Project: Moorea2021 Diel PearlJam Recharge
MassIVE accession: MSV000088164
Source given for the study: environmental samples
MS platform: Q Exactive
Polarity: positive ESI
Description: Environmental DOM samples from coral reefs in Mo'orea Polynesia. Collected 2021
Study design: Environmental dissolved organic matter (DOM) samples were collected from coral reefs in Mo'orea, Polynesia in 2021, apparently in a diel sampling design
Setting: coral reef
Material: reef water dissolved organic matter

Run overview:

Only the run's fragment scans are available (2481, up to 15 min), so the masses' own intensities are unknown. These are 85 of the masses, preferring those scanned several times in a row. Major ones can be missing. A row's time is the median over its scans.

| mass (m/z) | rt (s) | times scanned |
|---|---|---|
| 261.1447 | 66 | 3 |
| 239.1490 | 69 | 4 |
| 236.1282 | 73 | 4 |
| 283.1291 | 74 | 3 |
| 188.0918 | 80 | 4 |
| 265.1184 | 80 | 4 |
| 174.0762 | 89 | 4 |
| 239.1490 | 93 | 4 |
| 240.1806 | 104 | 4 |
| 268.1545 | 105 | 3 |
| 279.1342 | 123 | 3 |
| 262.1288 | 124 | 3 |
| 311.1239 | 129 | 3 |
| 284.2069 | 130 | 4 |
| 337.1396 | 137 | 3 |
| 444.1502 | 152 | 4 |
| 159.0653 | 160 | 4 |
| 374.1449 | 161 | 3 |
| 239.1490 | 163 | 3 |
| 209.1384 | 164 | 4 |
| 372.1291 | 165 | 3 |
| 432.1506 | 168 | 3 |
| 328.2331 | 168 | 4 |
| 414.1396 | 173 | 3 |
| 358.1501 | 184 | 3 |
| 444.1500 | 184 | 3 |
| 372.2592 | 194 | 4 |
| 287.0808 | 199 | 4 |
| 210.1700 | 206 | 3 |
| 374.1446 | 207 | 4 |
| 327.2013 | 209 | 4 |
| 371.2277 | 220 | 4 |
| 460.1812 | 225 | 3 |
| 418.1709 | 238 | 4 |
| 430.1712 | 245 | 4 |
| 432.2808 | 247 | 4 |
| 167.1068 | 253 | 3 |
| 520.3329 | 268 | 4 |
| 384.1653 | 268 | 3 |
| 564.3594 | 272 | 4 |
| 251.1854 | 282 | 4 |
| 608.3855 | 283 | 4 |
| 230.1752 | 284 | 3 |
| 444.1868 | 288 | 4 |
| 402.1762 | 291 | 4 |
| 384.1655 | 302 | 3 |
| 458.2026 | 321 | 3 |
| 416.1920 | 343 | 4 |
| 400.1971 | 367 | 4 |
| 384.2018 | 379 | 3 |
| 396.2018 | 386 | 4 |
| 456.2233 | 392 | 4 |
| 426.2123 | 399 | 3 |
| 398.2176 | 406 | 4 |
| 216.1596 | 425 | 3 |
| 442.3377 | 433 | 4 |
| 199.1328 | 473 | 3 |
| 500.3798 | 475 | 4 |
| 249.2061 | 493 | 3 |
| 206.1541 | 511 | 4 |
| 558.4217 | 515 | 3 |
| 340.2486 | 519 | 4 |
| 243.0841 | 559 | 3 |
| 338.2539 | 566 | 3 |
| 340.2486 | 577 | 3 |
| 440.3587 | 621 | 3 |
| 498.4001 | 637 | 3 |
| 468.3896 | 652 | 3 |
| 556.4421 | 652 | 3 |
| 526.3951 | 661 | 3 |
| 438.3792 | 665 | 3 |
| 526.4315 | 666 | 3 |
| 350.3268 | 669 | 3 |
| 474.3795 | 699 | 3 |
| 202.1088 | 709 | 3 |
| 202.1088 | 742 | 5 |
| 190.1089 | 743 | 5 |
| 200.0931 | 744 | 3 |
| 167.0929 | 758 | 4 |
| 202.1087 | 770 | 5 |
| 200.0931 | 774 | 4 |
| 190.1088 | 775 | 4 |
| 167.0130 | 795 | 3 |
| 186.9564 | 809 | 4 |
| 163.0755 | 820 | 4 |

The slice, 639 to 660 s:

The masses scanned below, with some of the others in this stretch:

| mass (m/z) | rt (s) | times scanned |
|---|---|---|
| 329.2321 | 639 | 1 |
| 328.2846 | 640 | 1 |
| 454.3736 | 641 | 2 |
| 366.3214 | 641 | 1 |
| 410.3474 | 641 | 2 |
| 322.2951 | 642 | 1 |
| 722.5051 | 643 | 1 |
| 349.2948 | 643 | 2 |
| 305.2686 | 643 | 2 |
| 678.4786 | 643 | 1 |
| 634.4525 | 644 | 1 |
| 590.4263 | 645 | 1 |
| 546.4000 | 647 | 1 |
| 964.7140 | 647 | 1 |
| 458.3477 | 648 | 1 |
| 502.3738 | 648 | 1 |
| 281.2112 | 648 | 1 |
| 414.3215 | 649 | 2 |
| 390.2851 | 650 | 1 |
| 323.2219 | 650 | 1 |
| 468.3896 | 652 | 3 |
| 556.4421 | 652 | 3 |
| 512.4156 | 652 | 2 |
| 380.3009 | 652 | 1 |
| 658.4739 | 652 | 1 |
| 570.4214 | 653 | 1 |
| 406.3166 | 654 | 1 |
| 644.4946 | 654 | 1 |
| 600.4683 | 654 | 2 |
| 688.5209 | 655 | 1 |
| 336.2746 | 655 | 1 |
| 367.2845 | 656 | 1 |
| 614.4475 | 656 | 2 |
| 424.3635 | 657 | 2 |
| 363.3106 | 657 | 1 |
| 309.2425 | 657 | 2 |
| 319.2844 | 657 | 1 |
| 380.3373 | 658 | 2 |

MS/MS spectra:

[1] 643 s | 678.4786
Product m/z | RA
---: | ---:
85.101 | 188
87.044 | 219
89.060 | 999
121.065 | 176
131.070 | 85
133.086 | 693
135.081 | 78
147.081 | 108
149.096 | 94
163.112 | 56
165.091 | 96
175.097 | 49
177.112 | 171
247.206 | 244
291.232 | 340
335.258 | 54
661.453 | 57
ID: [M+NH4]+ of C35H64O11; a weak lead is CCCCCCCCCc1ccc(OCCOCCOCCOCCOCCOCCOCCOCCOCCOCCO)cc1 or something close to it. Likely class: Phenol ethers.
Candidates for C35H64O11 [M+NH4]+, with the chance of each:
CCCCCCCCCc1ccc(OCCOCCOCCOCCOCCOCCOCCOCCOCCOCCO)cc1, p=18%
CCCCCCC(C)(C)c1ccc(OCCOCCOCCOCCOCCOCCOCCOCCOCCOCCO)cc1, p=14%
CC(C)CC(C)CC(C)c1ccc(OCCOCCOCCOCCOCCOCCOCCOCCOCCOCCO)cc1, p=6%
none of these, p=62%

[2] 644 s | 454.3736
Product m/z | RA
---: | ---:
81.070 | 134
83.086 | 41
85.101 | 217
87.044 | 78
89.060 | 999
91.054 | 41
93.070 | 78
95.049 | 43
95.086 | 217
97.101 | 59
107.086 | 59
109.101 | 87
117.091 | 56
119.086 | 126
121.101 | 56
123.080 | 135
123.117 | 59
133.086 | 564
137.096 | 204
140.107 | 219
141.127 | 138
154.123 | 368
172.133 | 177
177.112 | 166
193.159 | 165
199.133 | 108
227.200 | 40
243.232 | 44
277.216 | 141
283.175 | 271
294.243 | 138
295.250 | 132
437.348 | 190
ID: Neutral losses: NH3 to 437.348. Ion formula C23H52NO7+; adduct and structure open. This scan alone may not settle the call.

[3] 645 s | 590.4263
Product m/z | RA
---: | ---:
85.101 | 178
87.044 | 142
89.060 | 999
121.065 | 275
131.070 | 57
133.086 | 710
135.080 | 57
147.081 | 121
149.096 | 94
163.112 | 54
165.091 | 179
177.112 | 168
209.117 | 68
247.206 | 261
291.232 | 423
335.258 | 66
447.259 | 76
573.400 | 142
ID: Neutral losses: NH3 to 573.400. [M+NH4]+ of C31H56O9; a weak lead is CCCCCCCCCc1ccc(OCCOCCOCCOCCOCCOCCOCCOCCO)cc1 or something close to it. Likely class: Phenol ethers.
Candidates for C31H56O9 [M+NH4]+, with the chance of each:
CCCCCCCCCc1ccc(OCCOCCOCCOCCOCCOCCOCCOCCO)cc1, p=30%
CCCCCCC(C)(C)c1ccc(OCCOCCOCCOCCOCCOCCOCCOCCO)cc1, p=20%
none of these, p=50%

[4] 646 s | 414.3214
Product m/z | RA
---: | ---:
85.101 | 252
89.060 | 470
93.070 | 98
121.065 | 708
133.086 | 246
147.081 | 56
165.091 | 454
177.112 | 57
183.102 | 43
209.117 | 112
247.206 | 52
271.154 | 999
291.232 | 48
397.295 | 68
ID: Ion C23H44NO5+, likely [M+NH4]+ of C23H40O5; structure open.

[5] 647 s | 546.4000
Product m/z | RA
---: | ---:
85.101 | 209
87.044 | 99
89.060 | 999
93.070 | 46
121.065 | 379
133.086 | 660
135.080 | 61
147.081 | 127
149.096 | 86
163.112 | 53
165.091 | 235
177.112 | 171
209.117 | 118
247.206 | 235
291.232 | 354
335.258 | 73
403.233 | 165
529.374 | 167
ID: Neutral losses: NH3 to 529.374. [M+NH4]+ of C29H52O8; a weak lead is CCCCCCCCCc1ccc(OCCOCCOCCOCCOCCOCCOCCO)cc1 or something close to it. Likely class: Benzene and substituted derivatives.
Candidates for C29H52O8 [M+NH4]+, with the chance of each:
CCCCCCCCCc1ccc(OCCOCCOCCOCCOCCOCCOCCO)cc1, p=22%
CCCCCCC(C)(C)c1ccc(OCCOCCOCCOCCOCCOCCOCCO)cc1, p=18%
none of these, p=60%

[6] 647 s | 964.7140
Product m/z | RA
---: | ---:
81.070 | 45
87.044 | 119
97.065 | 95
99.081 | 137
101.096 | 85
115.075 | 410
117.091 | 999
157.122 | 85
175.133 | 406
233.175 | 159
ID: Likely CC(O)COC(C)COC(C)COC(C)COC(C)COC(C)COC(C)COC(C)COC(C)COC(C)COC(C)COC(C)COC(C)COC(C)COC(C)COC(C)CO (C48H98O17, [M+NH4]+). Likely class: Organooxygen compounds.
Candidates for C48H98O17 [M+NH4]+, with the chance of each:
CC(O)COC(C)COC(C)COC(C)COC(C)COC(C)COC(C)COC(C)COC(C)COC(C)COC(C)COC(C)COC(C)COC(C)COC(C)COC(C)CO, p=75%
none of these, p=25%

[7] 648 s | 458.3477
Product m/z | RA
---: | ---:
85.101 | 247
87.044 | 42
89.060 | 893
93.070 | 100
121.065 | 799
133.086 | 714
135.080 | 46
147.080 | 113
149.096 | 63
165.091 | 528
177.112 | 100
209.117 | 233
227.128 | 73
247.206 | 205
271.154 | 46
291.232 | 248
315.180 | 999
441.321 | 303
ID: Neutral losses: NH3 to 441.321. Ion C25H48NO6+, likely [M+NH4]+ of C25H44O6; structure open.
Candidates for C25H44O6 [M+NH4]+, with the chance of each:
CCCCCCC(C)(C)c1ccc(OCCOCCOCCOCCOCCO)cc1, p=28%
CCCCCCCCCc1ccc(OCCOCCOCCOCCOCCO)cc1, p=14%
none of these, p=58%

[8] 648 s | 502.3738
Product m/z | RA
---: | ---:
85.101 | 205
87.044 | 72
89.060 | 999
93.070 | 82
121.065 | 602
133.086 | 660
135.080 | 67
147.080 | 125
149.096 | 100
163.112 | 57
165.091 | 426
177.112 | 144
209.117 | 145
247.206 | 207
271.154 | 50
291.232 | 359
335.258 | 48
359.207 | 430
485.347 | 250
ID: Neutral losses: NH3 to 485.347. Ion C27H52NO7+, likely [M+NH4]+ of C27H48O7; structure open. Likely class: Benzene and substituted derivatives.
Candidates for C27H48O7 [M+NH4]+, with the chance of each:
CCCCCCC(C)(C)c1ccc(OCCOCCOCCOCCOCCOCCO)cc1, p=21%
CCCCCCCCCc1ccc(OCCOCCOCCOCCOCCOCCO)cc1, p=14%
none of these, p=65%

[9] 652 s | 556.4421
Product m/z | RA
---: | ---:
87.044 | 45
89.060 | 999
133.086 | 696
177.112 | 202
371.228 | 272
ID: Likely Octaethylene glycol monododecyl ether, CCCCCCCCCCCCOCCOCCOCCOCCOCCOCCOCCOCCO or a close isomer (C28H58O9, [M+NH4]+). Likely class: Organooxygen compounds.

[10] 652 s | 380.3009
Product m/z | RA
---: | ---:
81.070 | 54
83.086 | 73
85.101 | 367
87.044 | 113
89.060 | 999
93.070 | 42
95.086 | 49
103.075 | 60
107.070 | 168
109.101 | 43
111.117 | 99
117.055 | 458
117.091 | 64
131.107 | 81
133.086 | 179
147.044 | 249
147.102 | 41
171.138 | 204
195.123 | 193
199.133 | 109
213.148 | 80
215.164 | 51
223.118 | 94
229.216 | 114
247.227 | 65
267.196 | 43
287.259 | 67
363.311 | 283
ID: Ion C19H42NO6+, likely [M+NH4]+ of C19H38O6; structure open.

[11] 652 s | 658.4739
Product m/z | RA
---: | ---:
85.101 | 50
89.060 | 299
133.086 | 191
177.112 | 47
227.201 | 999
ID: [M+NH4]+ of C32H64O12; a weak lead is CCCCCCCCCCCC(=O)OCCOCCOCCOCCOCCOCCOCCOCCOCCOCCO or something close to it.

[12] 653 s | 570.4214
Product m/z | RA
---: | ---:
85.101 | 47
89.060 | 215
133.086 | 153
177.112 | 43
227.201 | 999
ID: Likely CCCCCCCCCCCC(=O)OCCOCCOCCOCCOCCOCCOCCOCCO or a close isomer (C28H56O10, [M+NH4]+).

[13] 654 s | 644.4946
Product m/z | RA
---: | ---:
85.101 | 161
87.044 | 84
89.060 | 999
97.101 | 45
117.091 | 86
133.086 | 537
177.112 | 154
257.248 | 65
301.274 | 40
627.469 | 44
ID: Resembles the [M+NH4]+ spectrum of Polidocanol (CCCCCCCCCCCCOCCOCCOCCOCCOCCOCCOCCOCCOCCO, m/z 600.4681); the precursor differs by +C2H4O. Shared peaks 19, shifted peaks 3. That gives C32H66O11 ([M+NH4]+). The formula is firmer than the structure.

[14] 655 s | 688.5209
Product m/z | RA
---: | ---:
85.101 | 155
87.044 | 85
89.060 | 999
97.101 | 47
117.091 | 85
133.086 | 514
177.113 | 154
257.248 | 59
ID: Ion C34H74NO12+, likely [M+NH4]+ of C34H70O12; structure open. Likely class: Organooxygen compounds.
Candidates for C34H70O12 [M+NH4]+, with the chance of each:
CCCCCCCCCCCCOCCOCCOCCOCCOCCOCCOCCOCCOCCOCCOCCO, p=46%
CCCCCCCCCCOCC(C)OCC(C)OCCOCCOCCOCCOCCOCCOCCOCCOCCO (in silico), p=6%
none of these, p=48%

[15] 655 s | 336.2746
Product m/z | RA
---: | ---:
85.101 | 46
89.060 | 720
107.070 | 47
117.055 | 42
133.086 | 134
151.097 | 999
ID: Ion formula C17H38NO5+; adduct and structure open.

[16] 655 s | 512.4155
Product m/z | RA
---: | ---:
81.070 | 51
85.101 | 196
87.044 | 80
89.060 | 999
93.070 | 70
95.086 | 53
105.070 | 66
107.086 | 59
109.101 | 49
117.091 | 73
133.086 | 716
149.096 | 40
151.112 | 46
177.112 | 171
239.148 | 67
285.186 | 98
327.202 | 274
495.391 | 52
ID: [M+NH4]+ of C26H54O8; a weak lead is Dodecylheptaglycol, CCCCCCCCCCCCOCCOCCOCCOCCOCCOCCOCCO or something close to it. Likely class: Organooxygen compounds.

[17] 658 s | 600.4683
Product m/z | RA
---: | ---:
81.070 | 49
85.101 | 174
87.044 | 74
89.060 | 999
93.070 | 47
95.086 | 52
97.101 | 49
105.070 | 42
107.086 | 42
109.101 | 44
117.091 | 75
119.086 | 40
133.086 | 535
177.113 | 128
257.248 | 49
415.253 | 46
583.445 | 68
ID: Polidocanol, CCCCCCCCCCCCOCCOCCOCCOCCOCCOCCOCCOCCOCCO or a close isomer (C30H62O10, [M+NH4]+).
Candidates for C30H62O10 [M+NH4]+, with the chance of each:
Polidocanol, CCCCCCCCCCCCOCCOCCOCCOCCOCCOCCOCCOCCOCCO, p=27%
none of these, p=73%

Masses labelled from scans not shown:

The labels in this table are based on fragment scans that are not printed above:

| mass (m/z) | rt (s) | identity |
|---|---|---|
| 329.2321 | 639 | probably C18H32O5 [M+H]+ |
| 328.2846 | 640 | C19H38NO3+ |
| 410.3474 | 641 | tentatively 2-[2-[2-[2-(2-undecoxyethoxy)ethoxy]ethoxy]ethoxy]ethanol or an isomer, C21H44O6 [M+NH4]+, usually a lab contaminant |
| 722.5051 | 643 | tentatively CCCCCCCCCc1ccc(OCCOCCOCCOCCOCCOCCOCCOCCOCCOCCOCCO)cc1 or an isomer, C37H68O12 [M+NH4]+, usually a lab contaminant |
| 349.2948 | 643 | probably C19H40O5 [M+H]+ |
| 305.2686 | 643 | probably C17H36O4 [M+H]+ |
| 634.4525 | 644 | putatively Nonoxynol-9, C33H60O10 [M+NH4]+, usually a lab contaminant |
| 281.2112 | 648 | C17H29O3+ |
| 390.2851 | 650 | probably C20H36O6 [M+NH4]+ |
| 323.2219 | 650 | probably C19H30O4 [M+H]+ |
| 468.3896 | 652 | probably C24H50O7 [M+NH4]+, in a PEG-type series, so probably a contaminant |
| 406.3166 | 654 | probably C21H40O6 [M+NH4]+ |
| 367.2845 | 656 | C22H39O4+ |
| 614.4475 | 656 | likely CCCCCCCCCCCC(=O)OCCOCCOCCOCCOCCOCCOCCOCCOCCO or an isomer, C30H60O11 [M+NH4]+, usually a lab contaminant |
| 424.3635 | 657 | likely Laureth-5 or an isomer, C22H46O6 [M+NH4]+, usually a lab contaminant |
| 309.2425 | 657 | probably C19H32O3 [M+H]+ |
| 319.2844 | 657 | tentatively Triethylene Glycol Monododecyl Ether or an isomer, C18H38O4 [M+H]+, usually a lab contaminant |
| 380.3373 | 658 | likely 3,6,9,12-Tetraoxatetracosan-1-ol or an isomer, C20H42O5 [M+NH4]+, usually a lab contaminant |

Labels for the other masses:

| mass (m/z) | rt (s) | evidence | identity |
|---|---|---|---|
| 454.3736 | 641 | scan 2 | probably C23H52NO7+, in a PEG-type series, so probably a contaminant |
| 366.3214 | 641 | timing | probably [M+NH4]+ of the molecule that gives 349.2948 (C19H40O5) |
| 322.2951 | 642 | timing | probably [M+NH4]+ of the molecule that gives 305.2686 (C17H36O4) |
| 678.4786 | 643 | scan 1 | tentatively CCCCCCCCCc1ccc(OCCOCCOCCOCCOCCOCCOCCOCCOCCOCCO)cc1 or an isomer, C35H64O11 [M+NH4]+, usually a lab contaminant |
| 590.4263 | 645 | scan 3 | tentatively CCCCCCCCCc1ccc(OCCOCCOCCOCCOCCOCCOCCOCCO)cc1 or an isomer, C31H56O9 [M+NH4]+, usually a lab contaminant |
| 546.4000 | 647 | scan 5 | tentatively CCCCCCCCCc1ccc(OCCOCCOCCOCCOCCOCCOCCO)cc1 or an isomer, C29H52O8 [M+NH4]+, usually a lab contaminant |
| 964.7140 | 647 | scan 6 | likely CC(O)COC(C)COC(C)COC(C)COC(C)COC(C)COC(C)COC(C)COC(C)COC(C)COC(C)COC(C)COC(C)COC(C)COC(C)COC(C)CO, C48H98O17 [M+NH4]+, usually a lab contaminant |
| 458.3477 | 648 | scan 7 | probably C25H44O6 [M+NH4]+, in a PEG-type series, so probably a contaminant |
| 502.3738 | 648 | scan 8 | probably C27H48O7 [M+NH4]+, in a PEG-type series, so probably a contaminant |
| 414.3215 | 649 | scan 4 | probably C23H40O5 [M+NH4]+, in a PEG-type series, so probably a contaminant |
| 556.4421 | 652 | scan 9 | likely Octaethylene glycol monododecyl ether or an isomer, C28H58O9 [M+NH4]+, usually a lab contaminant |
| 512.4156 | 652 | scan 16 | tentatively Dodecylheptaglycol or an isomer, C26H54O8 [M+NH4]+, usually a lab contaminant |
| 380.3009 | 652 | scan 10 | probably C19H38O6 [M+NH4]+ |
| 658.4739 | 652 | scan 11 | tentatively CCCCCCCCCCCC(=O)OCCOCCOCCOCCOCCOCCOCCOCCOCCOCCO or an isomer, C32H64O12 [M+NH4]+, usually a lab contaminant |
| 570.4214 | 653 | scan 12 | likely CCCCCCCCCCCC(=O)OCCOCCOCCOCCOCCOCCOCCOCCO or an isomer, C28H56O10 [M+NH4]+, usually a lab contaminant |
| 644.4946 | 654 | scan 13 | probably C32H66O11 [M+NH4]+, in a PEG-type series, so probably a contaminant |
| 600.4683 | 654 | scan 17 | Polidocanol or an isomer, C30H62O10 [M+NH4]+, usually a lab contaminant |
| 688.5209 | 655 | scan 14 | probably C34H70O12 [M+NH4]+, in a PEG-type series, so probably a contaminant |
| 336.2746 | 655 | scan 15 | C17H38NO5+ |
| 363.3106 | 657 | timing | probably [M+H]+ of the molecule that gives 380.3373 (likely 3,6,9,12-Tetraoxatetracosan-1-ol or an isomer), usually a lab contaminant |

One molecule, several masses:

- At 643 s, 2 masses probably come from one molecule, C19H40O5: 349.2948 [M+H]+ and 366.3214 [M+NH4]+.
- At 643 s, 2 masses probably come from one molecule, C17H36O4: 305.2686 [M+H]+ and 322.2951 [M+NH4]+.
- At 658 s, 2 masses probably come from one molecule, likely 3,6,9,12-Tetraoxatetracosan-1-ol or an isomer (C20H42O5), usually a lab contaminant: 380.3373 [M+NH4]+ and 363.3106 [M+H]+.